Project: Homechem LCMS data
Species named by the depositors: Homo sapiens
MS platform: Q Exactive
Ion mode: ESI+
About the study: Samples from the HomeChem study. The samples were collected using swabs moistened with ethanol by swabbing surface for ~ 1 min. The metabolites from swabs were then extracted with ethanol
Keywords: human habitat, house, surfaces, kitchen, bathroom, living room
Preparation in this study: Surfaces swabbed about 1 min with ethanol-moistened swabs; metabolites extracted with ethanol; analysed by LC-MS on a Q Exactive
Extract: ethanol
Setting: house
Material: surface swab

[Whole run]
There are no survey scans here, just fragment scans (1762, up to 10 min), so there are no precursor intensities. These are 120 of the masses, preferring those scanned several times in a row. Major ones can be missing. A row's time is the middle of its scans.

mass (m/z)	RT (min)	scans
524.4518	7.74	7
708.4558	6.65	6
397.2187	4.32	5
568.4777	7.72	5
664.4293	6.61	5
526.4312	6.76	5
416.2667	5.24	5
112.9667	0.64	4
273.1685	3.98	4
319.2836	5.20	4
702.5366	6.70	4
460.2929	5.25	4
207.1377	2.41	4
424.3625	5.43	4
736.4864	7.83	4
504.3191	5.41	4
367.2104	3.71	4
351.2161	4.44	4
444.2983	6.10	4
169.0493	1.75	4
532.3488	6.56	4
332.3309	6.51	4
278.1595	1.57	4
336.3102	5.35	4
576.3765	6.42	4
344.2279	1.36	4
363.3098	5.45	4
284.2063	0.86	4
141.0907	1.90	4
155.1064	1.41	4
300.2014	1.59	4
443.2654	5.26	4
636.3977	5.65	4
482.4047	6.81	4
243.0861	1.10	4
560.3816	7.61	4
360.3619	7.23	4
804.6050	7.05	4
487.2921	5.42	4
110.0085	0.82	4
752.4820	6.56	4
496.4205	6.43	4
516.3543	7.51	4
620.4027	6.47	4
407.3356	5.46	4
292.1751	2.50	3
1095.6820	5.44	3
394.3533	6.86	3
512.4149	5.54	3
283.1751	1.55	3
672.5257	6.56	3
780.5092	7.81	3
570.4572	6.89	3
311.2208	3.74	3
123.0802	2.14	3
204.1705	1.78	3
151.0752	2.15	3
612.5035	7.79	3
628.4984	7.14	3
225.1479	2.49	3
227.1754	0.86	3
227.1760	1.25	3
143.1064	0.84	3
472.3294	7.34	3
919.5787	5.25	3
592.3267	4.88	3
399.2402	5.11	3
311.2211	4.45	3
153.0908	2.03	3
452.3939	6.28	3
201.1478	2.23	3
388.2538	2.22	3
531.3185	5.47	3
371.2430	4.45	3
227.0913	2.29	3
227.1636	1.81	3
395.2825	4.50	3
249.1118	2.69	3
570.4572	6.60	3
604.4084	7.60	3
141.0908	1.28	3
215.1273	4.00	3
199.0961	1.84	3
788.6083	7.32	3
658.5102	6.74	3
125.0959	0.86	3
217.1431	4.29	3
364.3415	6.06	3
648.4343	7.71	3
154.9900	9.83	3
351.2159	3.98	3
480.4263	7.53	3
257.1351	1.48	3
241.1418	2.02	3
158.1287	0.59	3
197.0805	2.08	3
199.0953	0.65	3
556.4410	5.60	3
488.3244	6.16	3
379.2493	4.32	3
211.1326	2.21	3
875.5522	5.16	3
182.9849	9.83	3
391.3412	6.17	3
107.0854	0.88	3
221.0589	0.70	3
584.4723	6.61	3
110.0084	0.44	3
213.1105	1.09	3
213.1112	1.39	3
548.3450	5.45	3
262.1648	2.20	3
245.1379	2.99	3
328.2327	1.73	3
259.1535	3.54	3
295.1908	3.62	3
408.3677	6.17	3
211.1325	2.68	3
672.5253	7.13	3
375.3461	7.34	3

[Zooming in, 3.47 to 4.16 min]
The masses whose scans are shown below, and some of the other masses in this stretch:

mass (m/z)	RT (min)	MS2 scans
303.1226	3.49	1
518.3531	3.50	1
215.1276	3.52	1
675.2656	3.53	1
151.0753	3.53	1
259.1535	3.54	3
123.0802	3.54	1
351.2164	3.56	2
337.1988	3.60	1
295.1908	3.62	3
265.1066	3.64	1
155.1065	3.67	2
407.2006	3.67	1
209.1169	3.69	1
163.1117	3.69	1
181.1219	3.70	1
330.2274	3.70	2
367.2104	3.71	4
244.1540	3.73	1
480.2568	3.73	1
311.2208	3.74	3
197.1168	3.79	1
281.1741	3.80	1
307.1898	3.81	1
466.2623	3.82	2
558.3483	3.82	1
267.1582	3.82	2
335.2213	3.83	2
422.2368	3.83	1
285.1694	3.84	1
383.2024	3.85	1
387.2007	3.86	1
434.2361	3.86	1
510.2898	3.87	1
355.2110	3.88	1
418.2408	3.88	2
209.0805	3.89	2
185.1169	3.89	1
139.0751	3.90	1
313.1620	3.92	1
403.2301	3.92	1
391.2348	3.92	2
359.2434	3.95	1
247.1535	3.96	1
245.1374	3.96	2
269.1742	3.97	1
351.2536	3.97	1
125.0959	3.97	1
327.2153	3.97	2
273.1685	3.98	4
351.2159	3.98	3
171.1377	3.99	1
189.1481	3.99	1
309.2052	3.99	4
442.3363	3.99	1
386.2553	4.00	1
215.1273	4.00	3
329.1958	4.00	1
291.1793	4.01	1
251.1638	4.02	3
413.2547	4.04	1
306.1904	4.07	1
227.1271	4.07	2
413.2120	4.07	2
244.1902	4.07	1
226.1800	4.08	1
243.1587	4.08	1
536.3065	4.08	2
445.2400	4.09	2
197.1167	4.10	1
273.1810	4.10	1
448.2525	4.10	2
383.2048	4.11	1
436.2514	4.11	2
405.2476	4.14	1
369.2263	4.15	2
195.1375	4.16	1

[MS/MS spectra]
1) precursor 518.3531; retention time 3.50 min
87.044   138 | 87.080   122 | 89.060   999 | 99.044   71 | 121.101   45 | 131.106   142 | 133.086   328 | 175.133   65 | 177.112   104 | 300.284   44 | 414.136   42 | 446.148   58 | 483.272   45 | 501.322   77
Ion C23H52NO11+, likely [M+NH4]+ of C23H48O11; structure open. Confidence 0.97.
Peak assignments:
  m/z 177.112 C8H17O4+
  m/z 175.133 C9H19O3+
  m/z 133.086 C6H13O3+
  m/z 131.106 C7H15O2+
  m/z 121.101 C9H13+
  m/z 99.044 C5H7O2+
  m/z 89.060 C4H9O2+
  m/z 87.080 C5H11O+
  m/z 87.044 C4H7O2+
Chance of each structure for C23H48O11 [M+NH4]+:
  CCCOCCOCCOCCOCCOCCOCCOCCOCCOCCOCCO (22%)
  CC(C)OCCOCCOCCOCCOCCOCCOCCOCCOCCOCCO (18%)
  not listed (60%)

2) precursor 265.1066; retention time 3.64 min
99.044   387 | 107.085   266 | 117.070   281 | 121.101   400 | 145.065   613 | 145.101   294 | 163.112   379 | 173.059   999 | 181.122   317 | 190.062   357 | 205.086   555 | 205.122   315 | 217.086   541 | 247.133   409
Composition C14H17O5+; not identified further. Confidence 0.97.
Peak assignments:
  m/z 217.086 C13H13O3+ loss of CH4O2
  m/z 205.086 C12H13O3+ loss of C2H4O2
  m/z 190.062 C11H10O3+•
  m/z 181.122 C11H17O2+ loss of C3O3
  m/z 173.059 C11H9O2+ loss of C3H8O3
  m/z 163.112 C11H15O+ loss of C3H2O4
  m/z 145.101 C11H13+ loss of C3H4O5
  m/z 145.065 C10H9O+ loss of C4H8O4
  m/z 121.101 C9H13+ loss of C5H4O5
  m/z 117.070 C9H9+ loss of C5H8O5
  m/z 107.085 C8H11+ loss of C6H6O5
  m/z 99.044 C5H7O2+ loss of C9H10O3

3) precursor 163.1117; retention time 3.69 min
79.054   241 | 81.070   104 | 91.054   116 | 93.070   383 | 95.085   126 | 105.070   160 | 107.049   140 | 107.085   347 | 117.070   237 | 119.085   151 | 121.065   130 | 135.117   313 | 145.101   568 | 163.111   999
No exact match. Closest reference: Dihydrojasmonic Acid, CCCCCC1C(=O)CCC1CC(=O)O ([M+H-2H2O]+ 177.1274), shifted by -14.0157 (-CH2). That gives C11H15O+. The formula is firmer than the structure.
Peak assignments:
  m/z 163.111 C11H15O+ precursor
  m/z 145.101 C11H13+ loss of H2O
  m/z 135.117 C10H15+ loss of CO
  m/z 121.065 C8H9O+ loss of C3H6
  m/z 119.085 C9H11+ loss of C2H4O
  m/z 117.070 C9H9+ loss of C2H6O
  m/z 107.085 C8H11+ loss of C3H4O
  m/z 107.049 C7H7O+ loss of C4H8
  m/z 105.070 C8H9+ loss of C3H6O
  m/z 95.085 C7H11+ loss of C4H4O
  m/z 93.070 C7H9+ loss of C4H6O
  m/z 91.054 C7H7+ loss of C4H8O
  m/z 81.070 C6H9+ loss of C5H6O
  m/z 79.054 C6H7+ loss of C5H8O

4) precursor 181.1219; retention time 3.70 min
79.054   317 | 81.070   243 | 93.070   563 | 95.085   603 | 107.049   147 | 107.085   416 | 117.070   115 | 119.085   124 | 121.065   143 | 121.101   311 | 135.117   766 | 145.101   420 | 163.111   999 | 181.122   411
[M+H]+, C11H16O2, CC1(C)CCCC2(C)OC(=O)C=C12, Dihydroactinidiolide [level 2].
Peak assignments:
  m/z 181.122 C11H17O2+ precursor
  m/z 163.111 C11H15O+ loss of H2O
  m/z 145.101 C11H13+ loss of 2 H2O
  m/z 135.117 C10H15+ loss of CH2O2
  m/z 121.101 C9H13+ loss of C2H4O2
  m/z 121.065 C8H9O+ loss of C3H8O
  m/z 119.085 C9H11+ loss of C2H6O2
  m/z 107.085 C8H11+ loss of C3H6O2
  m/z 107.049 C7H7O+ loss of C4H10O
  m/z 95.085 C7H11+ loss of C4H6O2
  m/z 93.070 C7H9+ loss of C4H8O2
  m/z 81.070 C6H9+ loss of C5H8O2
  m/z 79.054 C6H7+ loss of C5H10O2

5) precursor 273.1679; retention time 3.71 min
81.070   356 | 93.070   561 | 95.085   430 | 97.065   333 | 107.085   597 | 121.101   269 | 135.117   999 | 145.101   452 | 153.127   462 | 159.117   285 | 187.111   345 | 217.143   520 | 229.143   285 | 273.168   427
By mass alone: 159.117 C12H15+, 153.127 C10H17O+, 145.101 C11H13+, 135.117 C10H15+, 121.101 C9H13+, 107.085 C8H11+, 97.065 C6H9O+, 95.085 C7H11+, 93.070 C7H9+, 81.070 C6H9+. No formula scored well. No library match.

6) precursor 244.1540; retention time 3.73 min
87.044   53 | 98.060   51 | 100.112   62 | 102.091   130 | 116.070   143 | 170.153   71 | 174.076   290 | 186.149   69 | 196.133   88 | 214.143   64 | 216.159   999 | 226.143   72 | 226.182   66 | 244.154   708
Composition C12H22NO4+; not identified further. Confidence 0.96.
Peak assignments:
  m/z 244.154 C12H22NO4+ precursor
  m/z 226.143 C12H20NO3+ loss of H2O
  m/z 216.159 C11H22NO3+ loss of CO
  m/z 214.143 C11H20NO3+ loss of CH2O
  m/z 196.133 C11H18NO2+ loss of CH4O2
  m/z 186.149 C10H20NO2+ loss of C2H2O2
  m/z 174.076 C7H12NO4+ loss of C5H10
  m/z 170.153 C10H20NO+ loss of C2H2O3
  m/z 116.070 C5H10NO2+ loss of C7H12O2
  m/z 102.091 C5H12NO+ loss of C7H10O3
  m/z 100.112 C6H14N+ loss of C6H8O4
  m/z 98.060 C5H8NO+ loss of C7H14O3
  m/z 87.044 C4H7O2+ loss of C8H15NO2

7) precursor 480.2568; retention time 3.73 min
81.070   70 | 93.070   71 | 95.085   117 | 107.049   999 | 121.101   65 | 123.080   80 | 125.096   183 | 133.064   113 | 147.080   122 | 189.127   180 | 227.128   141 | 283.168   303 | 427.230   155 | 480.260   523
Likely OCC1OC(OC(CCCCc2ccc(O)cc2)CCc2ccc(O)cc2)C(O)C(O)C1O or a close isomer (C25H34O8, [M+NH4]+). Confidence 0.82.
Peak assignments:
  m/z 480.260 C25H38NO8+ precursor
  m/z 283.168 C19H23O2+ loss of C6H15NO6
  m/z 227.128 C12H19O4+
  m/z 189.127 C13H17O+
  m/z 147.080 C10H11O+
  m/z 133.064 C9H9O+
  m/z 125.096 C8H13O+
  m/z 123.080 C8H11O+
  m/z 121.101 C9H13+
  m/z 107.049 C7H7O+
  m/z 95.085 C7H11+
  m/z 93.070 C7H9+
  m/z 81.070 C6H9+
Chance of each structure for C25H34O8 [M+NH4]+:
  OCC1OC(OC(CCCCc2ccc(O)cc2)CCc2ccc(O)cc2)C(O)C(O)C1O (35%)
  not listed (65%)

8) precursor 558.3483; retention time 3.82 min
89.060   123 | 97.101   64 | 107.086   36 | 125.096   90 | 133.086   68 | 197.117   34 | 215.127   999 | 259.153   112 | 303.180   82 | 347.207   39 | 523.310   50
Ion C25H52NO12+, likely [M+NH4]+ of C25H48O12; structure open. Confidence 1.00.
Peak assignments:
  m/z 523.310 C25H47O11+ loss of H2O + NH3
  m/z 303.180 C15H27O6+
  m/z 259.153 C13H23O5+
  m/z 215.127 C11H19O4+
  m/z 133.086 C6H13O3+
  m/z 125.096 C8H13O+
  m/z 97.101 C7H13+
  m/z 89.060 C4H9O2+
Chance of each structure for C25H48O12 [M+NH4]+:
  O=C(O)CCCCCCCC(=O)OCCOCCOCCOCCOCCOCCOCCOCCO (in silico) (13%)
  O=C(CCCCCCCC(=O)OCCOCCOCCOCCO)OCCOCCOCCOCCO (in silico) (9%)
  not listed (78%)

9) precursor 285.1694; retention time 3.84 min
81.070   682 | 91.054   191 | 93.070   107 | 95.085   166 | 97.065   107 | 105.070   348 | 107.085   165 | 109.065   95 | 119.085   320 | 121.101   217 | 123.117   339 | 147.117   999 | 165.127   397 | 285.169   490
Level 3: related to FA 12:2;O2, with +C3H4O (+56.0262 Da). Likely C15H24O5, observed as [M+H]+. The formula is firmer than the structure.
Peak assignments:
  m/z 285.169 C15H25O5+ precursor
  m/z 165.127 C11H17O+ loss of C4H8O4
  m/z 147.117 C11H15+ loss of C4H10O5
  m/z 123.117 C9H15+ loss of C6H10O5
  m/z 121.101 C9H13+ loss of C6H12O5
  m/z 119.085 C9H11+ loss of C6H14O5
  m/z 109.065 C7H9O+ loss of C8H16O4
  m/z 107.085 C8H11+ loss of C7H14O5
  m/z 105.070 C8H9+ loss of C7H16O5
  m/z 97.065 C6H9O+ loss of C9H16O4
  m/z 95.085 C7H11+ loss of C8H14O5
  m/z 93.070 C7H9+ loss of C8H16O5
  m/z 91.054 C7H7+ loss of C8H18O5
  m/z 81.070 C6H9+

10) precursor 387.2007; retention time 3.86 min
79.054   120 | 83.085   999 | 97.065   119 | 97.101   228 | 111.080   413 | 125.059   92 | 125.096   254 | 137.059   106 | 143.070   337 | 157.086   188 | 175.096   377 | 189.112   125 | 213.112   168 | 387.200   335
Ion formula probably C19H31O8+. Confidence 0.88.
Peak assignments:
  m/z 387.200 C19H31O8+ precursor
  m/z 213.112 C11H17O4+ loss of C8H14O4
  m/z 189.112 C9H17O4+ loss of C10H14O4
  m/z 175.096 C8H15O4+
  m/z 157.086 C8H13O3+
  m/z 143.070 C7H11O3+
  m/z 137.059 C8H9O2+
  m/z 125.096 C8H13O+
  m/z 125.059 C7H9O2+
  m/z 111.080 C7H11O+
  m/z 97.101 C7H13+
  m/z 97.065 C6H9O+
  m/z 83.085 C6H11+
  m/z 79.054 C6H7+

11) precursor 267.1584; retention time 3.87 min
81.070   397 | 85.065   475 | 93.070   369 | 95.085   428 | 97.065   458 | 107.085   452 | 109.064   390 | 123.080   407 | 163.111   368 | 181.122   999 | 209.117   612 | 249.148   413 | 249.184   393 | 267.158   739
Comes out with scan 9, and together they fit one molecule, C15H24O5, as [M+H]+ there and [M+H-H2O]+ here. That would make the ion C15H23O4+.
Peak assignments:
  m/z 267.158 C15H23O4+ precursor
  m/z 249.148 C15H21O3+ loss of H2O
  m/z 209.117 C12H17O3+ loss of C3H6O
  m/z 181.122 C11H17O2+ loss of C4H6O2
  m/z 163.111 C11H15O+ loss of C4H8O3
  m/z 123.080 C8H11O+ loss of C7H12O3
  m/z 109.064 C7H9O+ loss of C8H14O3
  m/z 107.085 C8H11+ loss of C7H12O4
  m/z 97.065 C6H9O+ loss of C9H14O3
  m/z 95.085 C7H11+ loss of C8H12O4
  m/z 93.070 C7H9+ loss of C8H14O4
  m/z 85.065 C5H9O+ loss of C10H14O3
  m/z 81.070 C6H9+ loss of C9H14O4
Chance of each structure:
  CC1=COC2OC3(C)CCC4C(C)CCC1C24OO3 as [M+H]+ (7%)
  Dihydroartemisinin, CC1CCC2C(C)C(O)OC3OC4(C)CCC1C32OO4 as [M+H-H2O]+ (5%)
  not listed (88%)

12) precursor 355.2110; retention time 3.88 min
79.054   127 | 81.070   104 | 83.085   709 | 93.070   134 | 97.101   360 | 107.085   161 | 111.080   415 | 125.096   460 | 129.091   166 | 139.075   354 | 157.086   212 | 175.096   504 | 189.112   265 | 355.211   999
Ion formula probably C19H31O6+. Confidence 0.88.
Peak assignments:
  m/z 355.211 C19H31O6+ precursor
  m/z 189.112 C9H17O4+ loss of C10H14O2
  m/z 175.096 C8H15O4+ loss of C11H16O2
  m/z 157.086 C8H13O3+ loss of C11H18O3
  m/z 139.075 C8H11O2+
  m/z 129.091 C7H13O2+
  m/z 125.096 C8H13O+
  m/z 111.080 C7H11O+
  m/z 107.085 C8H11+
  m/z 97.101 C7H13+
  m/z 93.070 C7H9+
  m/z 83.085 C6H11+
  m/z 81.070 C6H9+
  m/z 79.054 C6H7+

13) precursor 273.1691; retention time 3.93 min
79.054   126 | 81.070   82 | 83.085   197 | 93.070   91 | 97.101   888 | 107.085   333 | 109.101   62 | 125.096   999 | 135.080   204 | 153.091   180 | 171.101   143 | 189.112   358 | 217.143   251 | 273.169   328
Ion C14H25O5+, likely [M+H]+ of C14H24O5; structure open. Confidence 0.84.
Peak assignments:
  m/z 273.169 C14H25O5+ precursor
  m/z 217.143 C11H21O4+ loss of C3H4O
  m/z 189.112 C9H17O4+ loss of C5H8O
  m/z 171.101 C9H15O3+ loss of C5H10O2
  m/z 153.091 C9H13O2+ loss of C5H12O3
  m/z 135.080 C9H11O+
  m/z 125.096 C8H13O+ loss of C6H12O4
  m/z 109.101 C8H13+ loss of C6H12O5
  m/z 107.085 C8H11+ loss of C6H14O5
  m/z 97.101 C7H13+ loss of C7H12O5
  m/z 93.070 C7H9+ loss of C7H16O5
  m/z 83.085 C6H11+ loss of C8H14O5
  m/z 81.070 C6H9+ loss of C8H16O5
  m/z 79.054 C6H7+ loss of C8H18O5

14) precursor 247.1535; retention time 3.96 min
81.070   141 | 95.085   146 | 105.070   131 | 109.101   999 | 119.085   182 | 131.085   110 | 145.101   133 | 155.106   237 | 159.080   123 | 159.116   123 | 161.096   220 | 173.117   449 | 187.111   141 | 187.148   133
Ion C12H23O5+, likely [M+H]+ of C12H22O5; structure open. Confidence 0.94.
Peak assignments:
  m/z 173.117 C9H17O3+ loss of C3H6O2
  m/z 161.096 C11H13O+
  m/z 159.080 C11H11O+
  m/z 155.106 C9H15O2+ loss of C3H8O3
  m/z 145.101 C11H13+
  m/z 131.085 C10H11+
  m/z 119.085 C9H11+
  m/z 109.101 C8H13+ loss of C4H10O5
  m/z 105.070 C8H9+
  m/z 95.085 C7H11+ loss of C5H12O5
  m/z 81.070 C6H9+ loss of C6H14O5

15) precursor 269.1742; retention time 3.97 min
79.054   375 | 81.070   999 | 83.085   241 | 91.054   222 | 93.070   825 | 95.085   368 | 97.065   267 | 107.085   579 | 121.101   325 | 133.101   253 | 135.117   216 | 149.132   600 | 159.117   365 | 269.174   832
Level 3: related to the [M+H-H2O]+ ion of Dodecanedioic acid, O=C(O)CCCCCCCCCCC(=O)O, with +C3H4O (+56.0262 Da). That gives C15H25O4+. The formula is firmer than the structure.
Peak assignments:
  m/z 269.174 C15H25O4+ precursor
  m/z 159.117 C12H15+
  m/z 149.132 C11H17+ loss of C4H8O4
  m/z 135.117 C10H15+ loss of C5H10O4
  m/z 133.101 C10H13+ loss of C5H12O4
  m/z 121.101 C9H13+ loss of C6H12O4
  m/z 107.085 C8H11+ loss of C7H14O4
  m/z 97.065 C6H9O+ loss of C9H16O3
  m/z 95.085 C7H11+ loss of C8H14O4
  m/z 93.070 C7H9+ loss of C8H16O4
  m/z 91.054 C7H7+ loss of C8H18O4
  m/z 83.085 C6H11+ loss of C9H14O4
  m/z 81.070 C6H9+ loss of C9H16O4
  m/z 79.054 C6H7+ loss of C9H18O4

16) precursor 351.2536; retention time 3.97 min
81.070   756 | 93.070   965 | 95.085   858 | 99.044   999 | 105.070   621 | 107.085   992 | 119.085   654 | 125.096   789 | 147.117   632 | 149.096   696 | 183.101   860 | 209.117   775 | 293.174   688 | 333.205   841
Ion formula probably C21H35O4+. Confidence 0.80.
Peak assignments:
  m/z 293.174 C17H25O4+ loss of C4H10
  m/z 209.117 C12H17O3+ loss of C9H18O
  m/z 183.101 C10H15O3+ loss of C11H20O
  m/z 149.096 C10H13O+
  m/z 147.117 C11H15+
  m/z 125.096 C8H13O+
  m/z 119.085 C9H11+
  m/z 107.085 C8H11+
  m/z 105.070 C8H9+
  m/z 99.044 C5H7O2+
  m/z 95.085 C7H11+
  m/z 93.070 C7H9+
  m/z 81.070 C6H9+

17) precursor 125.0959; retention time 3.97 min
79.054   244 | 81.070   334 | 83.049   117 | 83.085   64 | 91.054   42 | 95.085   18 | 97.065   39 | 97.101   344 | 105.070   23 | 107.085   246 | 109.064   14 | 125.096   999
Composition C8H13O+; not identified further. Confidence 1.00.
Peak assignments:
  m/z 125.096 C8H13O+ precursor
  m/z 109.064 C7H9O+ loss of CH4
  m/z 107.085 C8H11+ loss of H2O
  m/z 97.101 C7H13+ loss of CO
  m/z 97.065 C6H9O+ loss of C2H4
  m/z 95.085 C7H11+ loss of CH2O
  m/z 91.054 C7H7+
  m/z 83.085 C6H11+ loss of C2H2O
  m/z 83.049 C5H7O+ loss of C3H6
  m/z 81.070 C6H9+ loss of C2H4O
  m/z 79.054 C6H7+ loss of C2H6O

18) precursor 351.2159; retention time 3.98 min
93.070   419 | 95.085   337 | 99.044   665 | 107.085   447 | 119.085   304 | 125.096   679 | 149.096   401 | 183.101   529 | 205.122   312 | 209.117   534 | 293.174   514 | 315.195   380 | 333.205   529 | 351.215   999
Composition C20H31O5+; not identified further. Confidence 1.00.
Peak assignments:
  m/z 351.215 C20H31O5+ precursor
  m/z 333.205 C20H29O4+ loss of H2O
  m/z 315.195 C20H27O3+ loss of 2 H2O
  m/z 293.174 C17H25O4+ loss of C3H6O
  m/z 209.117 C12H17O3+ loss of C8H14O2
  m/z 205.122 C13H17O2+ loss of C7H14O3
  m/z 183.101 C10H15O3+ loss of C10H16O2
  m/z 149.096 C10H13O+
  m/z 125.096 C8H13O+
  m/z 119.085 C9H11+
  m/z 107.085 C8H11+
  m/z 99.044 C5H7O2+
  m/z 95.085 C7H11+
  m/z 93.070 C7H9+

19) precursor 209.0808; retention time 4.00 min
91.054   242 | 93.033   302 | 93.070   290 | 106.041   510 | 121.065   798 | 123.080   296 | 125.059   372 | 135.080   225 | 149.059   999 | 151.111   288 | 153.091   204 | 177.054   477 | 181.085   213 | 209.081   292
Composition C11H13O4+; not identified further. Confidence 1.00.
Peak assignments:
  m/z 209.081 C11H13O4+ precursor
  m/z 181.085 C10H13O3+ loss of CO
  m/z 177.054 C10H9O3+ loss of CH4O
  m/z 153.091 C9H13O2+ loss of C2O2
  m/z 149.059 C9H9O2+ loss of C2H4O2
  m/z 135.080 C9H11O+ loss of C2H2O3
  m/z 125.059 C7H9O2+ loss of C4H4O2
  m/z 123.080 C8H11O+ loss of C3H2O3
  m/z 121.065 C8H9O+ loss of C3H4O3
  m/z 106.041 C7H6O+•
  m/z 93.070 C7H9+ loss of C4H4O4
  m/z 93.033 C6H5O+ loss of C5H8O3
  m/z 91.054 C7H7+ loss of C4H6O4

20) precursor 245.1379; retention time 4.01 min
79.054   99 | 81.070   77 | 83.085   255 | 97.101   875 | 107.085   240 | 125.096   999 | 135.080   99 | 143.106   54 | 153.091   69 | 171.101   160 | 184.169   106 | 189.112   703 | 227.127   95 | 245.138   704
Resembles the [M+H]+ spectrum of Diethyl 2-methyl-3-oxosuccinate (CCOC(=O)C(=O)C(C)C(=O)OCC, m/z 203.0914); the precursor differs by +C3H6. That gives C12H20O5 ([M+H]+). The link is tentative.
Peak assignments:
  m/z 245.138 C12H21O5+ precursor
  m/z 189.112 C9H17O4+ loss of C3H4O
  m/z 171.101 C9H15O3+ loss of C3H6O2
  m/z 153.091 C9H13O2+ loss of C3H8O3
  m/z 135.080 C9H11O+
  m/z 125.096 C8H13O+ loss of C4H8O4
  m/z 107.085 C8H11+ loss of C4H10O5
  m/z 97.101 C7H13+ loss of C5H8O5
  m/z 83.085 C6H11+ loss of C6H10O5
  m/z 81.070 C6H9+ loss of C6H12O5
  m/z 79.054 C6H7+ loss of C6H14O5

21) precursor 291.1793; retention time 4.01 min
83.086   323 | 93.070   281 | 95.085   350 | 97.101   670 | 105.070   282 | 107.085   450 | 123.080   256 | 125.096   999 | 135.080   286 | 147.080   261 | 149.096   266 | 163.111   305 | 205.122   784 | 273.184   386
Ion C14H27O6+, likely [M+H]+ of C14H26O6; structure open. Confidence 0.98.
Peak assignments:
  m/z 205.122 C13H17O2+
  m/z 163.111 C11H15O+
  m/z 149.096 C10H13O+
  m/z 147.080 C10H11O+
  m/z 135.080 C9H11O+
  m/z 125.096 C8H13O+ loss of C6H14O5
  m/z 123.080 C8H11O+
  m/z 107.085 C8H11+
  m/z 105.070 C8H9+
  m/z 97.101 C7H13+ loss of C7H14O6
  m/z 95.085 C7H11+ loss of C7H16O6
  m/z 93.070 C7H9+
  m/z 83.086 C6H11+

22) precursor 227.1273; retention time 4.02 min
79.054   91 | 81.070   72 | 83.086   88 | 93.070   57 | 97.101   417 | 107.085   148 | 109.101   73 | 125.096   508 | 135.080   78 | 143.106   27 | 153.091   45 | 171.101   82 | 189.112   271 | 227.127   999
Composition C12H19O4+; not identified further. Confidence 1.00.
Peak assignments:
  m/z 227.127 C12H19O4+ precursor
  m/z 189.112 C9H17O4+ loss of C3H2
  m/z 171.101 C9H15O3+ loss of C3H4O
  m/z 153.091 C9H13O2+ loss of C3H6O2
  m/z 143.106 C8H15O2+ loss of C4H4O2
  m/z 135.080 C9H11O+ loss of C3H8O3
  m/z 125.096 C8H13O+ loss of C4H6O3
  m/z 109.101 C8H13+ loss of C4H6O4
  m/z 107.085 C8H11+ loss of C4H8O4
  m/z 97.101 C7H13+ loss of C5H6O4
  m/z 93.070 C7H9+ loss of C5H10O4
  m/z 83.086 C6H11+ loss of C6H8O4
  m/z 81.070 C6H9+ loss of C6H10O4
  m/z 79.054 C6H7+ loss of C6H12O4

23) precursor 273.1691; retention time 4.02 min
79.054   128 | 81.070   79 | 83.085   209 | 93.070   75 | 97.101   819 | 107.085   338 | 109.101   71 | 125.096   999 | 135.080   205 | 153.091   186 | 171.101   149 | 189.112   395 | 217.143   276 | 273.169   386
Appears at about the same time as scan 21, and the two masses fit one molecule, C14H26O6, as [M+H]+ there and [M+H-H2O]+ here. The ion is then C14H25O5+.
Peak assignments:
  m/z 273.169 C14H25O5+ precursor
  m/z 217.143 C11H21O4+ loss of C3H4O
  m/z 189.112 C9H17O4+ loss of C5H8O
  m/z 171.101 C9H15O3+ loss of C5H10O2
  m/z 153.091 C9H13O2+ loss of C5H12O3
  m/z 135.080 C9H11O+
  m/z 125.096 C8H13O+ loss of C6H12O4
  m/z 109.101 C8H13+ loss of C6H12O5
  m/z 107.085 C8H11+ loss of C6H14O5
  m/z 97.101 C7H13+ loss of C7H12O5
  m/z 93.070 C7H9+ loss of C7H16O5
  m/z 83.085 C6H11+ loss of C8H14O5
  m/z 81.070 C6H9+ loss of C8H16O5
  m/z 79.054 C6H7+ loss of C8H18O5

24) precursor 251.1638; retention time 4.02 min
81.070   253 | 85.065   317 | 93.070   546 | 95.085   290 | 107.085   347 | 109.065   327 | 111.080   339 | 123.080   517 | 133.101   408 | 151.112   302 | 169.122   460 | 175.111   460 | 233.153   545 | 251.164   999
Composition C15H23O3+; not identified further. Confidence 1.00.
Peak assignments:
  m/z 251.164 C15H23O3+ precursor
  m/z 233.153 C15H21O2+ loss of H2O
  m/z 175.111 C12H15O+ loss of C3H8O2
  m/z 169.122 C10H17O2+ loss of C5H6O
  m/z 151.112 C10H15O+ loss of C5H8O2
  m/z 133.101 C10H13+ loss of C5H10O3
  m/z 123.080 C8H11O+ loss of C7H12O2
  m/z 111.080 C7H11O+ loss of C8H12O2
  m/z 109.065 C7H9O+ loss of C8H14O2
  m/z 107.085 C8H11+ loss of C7H12O3
  m/z 95.085 C7H11+ loss of C8H12O3
  m/z 93.070 C7H9+ loss of C8H14O3
  m/z 85.065 C5H9O+ loss of C10H14O2
  m/z 81.070 C6H9+ loss of C9H14O3

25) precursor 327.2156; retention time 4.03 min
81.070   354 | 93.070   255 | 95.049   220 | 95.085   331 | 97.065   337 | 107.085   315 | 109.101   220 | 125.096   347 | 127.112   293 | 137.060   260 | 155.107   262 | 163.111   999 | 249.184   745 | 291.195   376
Ion C18H31O5+, likely [M+H]+ of C18H30O5; structure open. Confidence 0.84.
Peak assignments:
  m/z 291.195 C18H27O3+ loss of 2 H2O
  m/z 249.184 C16H25O2+ loss of C2H6O3
  m/z 163.111 C11H15O+ loss of C7H16O4
  m/z 155.107 C9H15O2+ loss of C9H16O3
  m/z 137.060 C8H9O2+ loss of C10H22O3
  m/z 127.112 C8H15O+
  m/z 125.096 C8H13O+
  m/z 109.101 C8H13+
  m/z 107.085 C8H11+
  m/z 97.065 C6H9O+
  m/z 95.085 C7H11+
  m/z 95.049 C6H7O+
  m/z 93.070 C7H9+
  m/z 81.070 C6H9+

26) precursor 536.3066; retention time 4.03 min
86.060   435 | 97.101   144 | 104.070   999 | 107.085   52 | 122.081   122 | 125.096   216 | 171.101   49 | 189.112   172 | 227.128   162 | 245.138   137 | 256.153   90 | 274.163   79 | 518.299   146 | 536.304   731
Ion C25H46NO11+, likely [M+H]+ of C25H45NO11; structure open. Confidence 0.77.
Peak assignments:
  m/z 536.304 C25H46NO11+ precursor
  m/z 256.153 C13H22NO4+
  m/z 245.138 C12H21O5+
  m/z 227.128 C12H19O4+
  m/z 189.112 C9H17O4+
  m/z 171.101 C9H15O3+
  m/z 125.096 C8H13O+
  m/z 122.081 C4H12NO3+
  m/z 107.085 C8H11+
  m/z 104.070 C4H10NO2+
  m/z 97.101 C7H13+
  m/z 86.060 C4H8NO+

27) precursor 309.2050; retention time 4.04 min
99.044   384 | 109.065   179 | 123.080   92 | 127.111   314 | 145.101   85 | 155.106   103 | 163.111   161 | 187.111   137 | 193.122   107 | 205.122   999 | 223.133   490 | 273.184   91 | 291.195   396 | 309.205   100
Comes out with scan 25, and together they fit one molecule, C18H30O5, as [M+H]+ there and [M+H-H2O]+ here. The ion is then C18H29O4+.
Peak assignments:
  m/z 309.205 C18H29O4+ precursor
  m/z 291.195 C18H27O3+ loss of H2O
  m/z 273.184 C18H25O2+ loss of 2 H2O
  m/z 223.133 C13H19O3+ loss of C5H10O
  m/z 205.122 C13H17O2+ loss of C5H12O2
  m/z 193.122 C12H17O2+ loss of C6H12O2
  m/z 163.111 C11H15O+ loss of C7H14O3
  m/z 155.106 C9H15O2+ loss of C9H14O2
  m/z 145.101 C11H13+ loss of C7H16O4
  m/z 127.111 C8H15O+ loss of C10H14O3
  m/z 123.080 C8H11O+ loss of C10H18O3
  m/z 109.065 C7H9O+
  m/z 99.044 C5H7O2+

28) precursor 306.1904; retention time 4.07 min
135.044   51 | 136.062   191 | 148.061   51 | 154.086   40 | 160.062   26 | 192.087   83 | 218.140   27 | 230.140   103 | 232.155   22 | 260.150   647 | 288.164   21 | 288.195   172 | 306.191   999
By mass alone: 148.061 C6H6N5+, 136.062 C5H6N5+. No formula scored well. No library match.

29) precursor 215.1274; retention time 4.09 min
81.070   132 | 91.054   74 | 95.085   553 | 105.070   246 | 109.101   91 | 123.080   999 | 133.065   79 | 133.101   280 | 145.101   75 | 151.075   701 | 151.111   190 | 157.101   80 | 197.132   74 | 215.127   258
Composition C11H19O4+; not identified further. Confidence 1.00.
Peak assignments:
  m/z 215.127 C11H19O4+ precursor
  m/z 151.111 C10H15O+ loss of CH2O2 + H2O
  m/z 151.075 C9H11O2+
  m/z 133.101 C10H13+
  m/z 133.065 C9H9O+
  m/z 123.080 C8H11O+ loss of C3H8O3
  m/z 109.101 C8H13+ loss of C3H6O4
  m/z 105.070 C8H9+
  m/z 95.085 C7H11+ loss of C4H8O4
  m/z 91.054 C7H7+
  m/z 81.070 C6H9+ loss of C5H10O4

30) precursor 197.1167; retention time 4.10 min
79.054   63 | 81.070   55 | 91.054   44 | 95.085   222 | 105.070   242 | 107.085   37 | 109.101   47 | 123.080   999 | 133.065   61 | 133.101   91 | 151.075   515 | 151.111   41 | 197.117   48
Composition C11H17O3+; not identified further. Confidence 1.00.
Peak assignments:
  m/z 197.117 C11H17O3+ precursor
  m/z 151.111 C10H15O+ loss of CH2O2
  m/z 151.075 C9H11O2+ loss of C2H6O
  m/z 133.101 C10H13+ loss of CH2O2 + H2O
  m/z 133.065 C9H9O+
  m/z 123.080 C8H11O+ loss of C3H6O2
  m/z 109.101 C8H13+ loss of C3H4O3
  m/z 105.070 C8H9+ loss of C3H8O3
  m/z 95.085 C7H11+ loss of C4H6O3
  m/z 91.054 C7H7+ loss of C4H10O3
  m/z 81.070 C6H9+ loss of C5H8O3
  m/z 79.054 C6H7+ loss of C5H10O3

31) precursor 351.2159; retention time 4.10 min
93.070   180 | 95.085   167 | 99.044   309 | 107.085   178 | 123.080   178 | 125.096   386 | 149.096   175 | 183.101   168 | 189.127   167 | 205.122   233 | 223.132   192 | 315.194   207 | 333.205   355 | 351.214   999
Composition C20H31O5+; not identified further. Confidence 1.00.
Peak assignments:
  m/z 351.214 C20H31O5+ precursor
  m/z 333.205 C20H29O4+ loss of H2O
  m/z 315.194 C20H27O3+ loss of 2 H2O
  m/z 223.132 C13H19O3+ loss of C7H12O2
  m/z 205.122 C13H17O2+ loss of C7H14O3
  m/z 189.127 C13H17O+ loss of C7H14O4
  m/z 183.101 C10H15O3+ loss of C10H16O2
  m/z 149.096 C10H13O+
  m/z 125.096 C8H13O+
  m/z 123.080 C8H11O+
  m/z 107.085 C8H11+
  m/z 99.044 C5H7O2+
  m/z 95.085 C7H11+
  m/z 93.070 C7H9+

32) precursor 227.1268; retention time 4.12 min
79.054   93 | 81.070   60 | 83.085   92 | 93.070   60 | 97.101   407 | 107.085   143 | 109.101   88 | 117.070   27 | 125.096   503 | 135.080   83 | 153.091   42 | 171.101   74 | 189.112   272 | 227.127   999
Composition C12H19O4+; not identified further. Possibly formed in the source. Confidence 1.00.
Peak assignments:
  m/z 227.127 C12H19O4+ precursor
  m/z 189.112 C9H17O4+ loss of C3H2
  m/z 171.101 C9H15O3+ loss of C3H4O
  m/z 153.091 C9H13O2+ loss of C3H6O2
  m/z 135.080 C9H11O+ loss of C3H8O3
  m/z 125.096 C8H13O+ loss of C4H6O3
  m/z 117.070 C9H9+
  m/z 109.101 C8H13+ loss of C4H6O4
  m/z 107.085 C8H11+ loss of C4H8O4
  m/z 97.101 C7H13+ loss of C5H6O4
  m/z 93.070 C7H9+ loss of C5H10O4
  m/z 83.085 C6H11+ loss of C6H8O4
  m/z 81.070 C6H9+ loss of C6H10O4
  m/z 79.054 C6H7+ loss of C6H12O4

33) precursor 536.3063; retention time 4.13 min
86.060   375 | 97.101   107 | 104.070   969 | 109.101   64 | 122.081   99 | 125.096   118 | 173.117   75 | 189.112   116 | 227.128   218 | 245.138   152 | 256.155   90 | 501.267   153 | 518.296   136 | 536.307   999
Ion formula probably C25H46NO11+. Confidence 0.78.
Peak assignments:
  m/z 536.307 C25H46NO11+ precursor
  m/z 518.296 C25H44NO10+ loss of H2O
  m/z 501.267 C25H41O10+ loss of H2O + NH3
  m/z 256.155 C13H22NO4+
  m/z 245.138 C12H21O5+
  m/z 227.128 C12H19O4+
  m/z 189.112 C9H17O4+
  m/z 173.117 C9H17O3+
  m/z 125.096 C8H13O+
  m/z 122.081 C4H12NO3+
  m/z 109.101 C8H13+
  m/z 104.070 C4H10NO2+
  m/z 97.101 C7H13+
  m/z 86.060 C4H8NO+

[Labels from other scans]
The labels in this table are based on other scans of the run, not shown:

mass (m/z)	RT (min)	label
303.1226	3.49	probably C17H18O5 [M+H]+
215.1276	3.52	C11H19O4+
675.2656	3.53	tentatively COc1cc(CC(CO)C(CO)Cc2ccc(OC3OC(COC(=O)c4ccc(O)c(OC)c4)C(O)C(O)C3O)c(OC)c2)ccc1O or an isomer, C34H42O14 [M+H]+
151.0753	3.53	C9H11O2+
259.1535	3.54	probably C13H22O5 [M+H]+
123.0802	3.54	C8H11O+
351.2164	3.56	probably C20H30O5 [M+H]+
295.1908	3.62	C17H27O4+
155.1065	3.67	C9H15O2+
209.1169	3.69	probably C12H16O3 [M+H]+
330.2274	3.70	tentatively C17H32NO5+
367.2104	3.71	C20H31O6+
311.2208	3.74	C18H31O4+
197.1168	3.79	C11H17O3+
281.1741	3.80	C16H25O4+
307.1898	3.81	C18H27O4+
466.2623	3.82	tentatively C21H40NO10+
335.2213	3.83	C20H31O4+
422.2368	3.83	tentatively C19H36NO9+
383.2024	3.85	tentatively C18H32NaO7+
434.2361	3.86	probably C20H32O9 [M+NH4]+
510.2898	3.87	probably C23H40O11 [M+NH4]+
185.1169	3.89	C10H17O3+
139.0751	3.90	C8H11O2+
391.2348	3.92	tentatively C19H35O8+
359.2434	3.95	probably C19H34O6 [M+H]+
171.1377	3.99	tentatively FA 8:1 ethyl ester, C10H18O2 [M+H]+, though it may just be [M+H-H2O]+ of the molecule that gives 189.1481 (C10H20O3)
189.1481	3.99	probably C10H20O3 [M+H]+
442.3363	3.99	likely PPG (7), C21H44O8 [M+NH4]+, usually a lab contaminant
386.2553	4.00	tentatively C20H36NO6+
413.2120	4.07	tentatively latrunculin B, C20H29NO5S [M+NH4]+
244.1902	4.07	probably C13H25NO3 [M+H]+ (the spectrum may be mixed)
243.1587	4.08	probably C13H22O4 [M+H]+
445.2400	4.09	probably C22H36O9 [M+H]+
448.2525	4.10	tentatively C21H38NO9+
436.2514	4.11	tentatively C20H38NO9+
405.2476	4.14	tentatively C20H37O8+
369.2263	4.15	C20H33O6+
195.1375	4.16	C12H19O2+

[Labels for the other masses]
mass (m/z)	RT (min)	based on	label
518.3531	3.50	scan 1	probably C23H48O11 [M+NH4]+
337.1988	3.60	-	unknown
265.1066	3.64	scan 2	C14H17O5+
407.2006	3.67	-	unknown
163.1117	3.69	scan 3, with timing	probably [M+H-H2O]+ of the molecule that gives 181.1219 (putatively Dihydroactinidiolide)
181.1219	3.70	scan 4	putatively Dihydroactinidiolide, C11H16O2 [M+H]+
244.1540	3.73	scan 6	C12H22NO4+
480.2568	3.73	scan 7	likely OCC1OC(OC(CCCCc2ccc(O)cc2)CCc2ccc(O)cc2)C(O)C(O)C1O or an isomer, C25H34O8 [M+NH4]+
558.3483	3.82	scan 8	probably C25H48O12 [M+NH4]+
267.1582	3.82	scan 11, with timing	probably [M+H-H2O]+ of the molecule that gives 285.1694 (C15H24O5)
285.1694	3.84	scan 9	probably C15H24O5 [M+H]+
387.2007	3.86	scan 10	tentatively C19H31O8+
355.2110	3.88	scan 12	tentatively C19H31O6+
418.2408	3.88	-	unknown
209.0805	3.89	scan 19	C11H13O4+
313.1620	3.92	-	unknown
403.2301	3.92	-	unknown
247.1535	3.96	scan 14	probably C12H22O5 [M+H]+
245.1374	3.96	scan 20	probably C12H20O5 [M+H]+
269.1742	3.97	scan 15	C15H25O4+
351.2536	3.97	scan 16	tentatively C21H35O4+
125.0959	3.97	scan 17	C8H13O+
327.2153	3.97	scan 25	probably C18H30O5 [M+H]+
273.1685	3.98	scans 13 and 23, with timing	probably [M+H-H2O]+ of the molecule that gives 291.1793 (C14H26O6)
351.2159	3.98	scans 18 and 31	C20H31O5+
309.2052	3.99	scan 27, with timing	probably [M+H-H2O]+ of the molecule that gives 327.2153 (C18H30O5)
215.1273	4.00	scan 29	C11H19O4+
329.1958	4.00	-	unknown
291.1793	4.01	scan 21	probably C14H26O6 [M+H]+
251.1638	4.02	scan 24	C15H23O3+
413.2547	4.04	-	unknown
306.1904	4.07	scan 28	unknown
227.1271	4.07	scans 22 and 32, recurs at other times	C12H19O4+ (perhaps background, or a peak's tail)
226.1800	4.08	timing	probably [M+H-H2O]+ of the molecule that gives 244.1902 (C13H25NO3)
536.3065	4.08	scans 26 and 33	probably C25H45NO11 [M+H]+
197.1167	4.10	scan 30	C11H17O3+
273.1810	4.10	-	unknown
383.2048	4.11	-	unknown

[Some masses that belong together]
- At 3.70 min, 2 masses probably come from one molecule, putatively Dihydroactinidiolide (C11H16O2): 181.1219 [M+H]+ and 163.1117 [M+H-H2O]+.
- At 3.84 min, 2 masses probably come from one molecule, C15H24O5: 285.1694 [M+H]+ and 267.1582 [M+H-H2O]+.
- At 3.97 min, 2 masses probably come from one molecule, C18H30O5: 327.2153 [M+H]+ and 309.2052 [M+H-H2O]+.
- At 4.01 min, 2 masses probably come from one molecule, C14H26O6: 291.1793 [M+H]+ and 273.1685 [M+H-H2O]+.
- At 4.07 min, 2 masses probably come from one molecule, C13H25NO3: 244.1902 [M+H]+ and 226.1800 [M+H-H2O]+.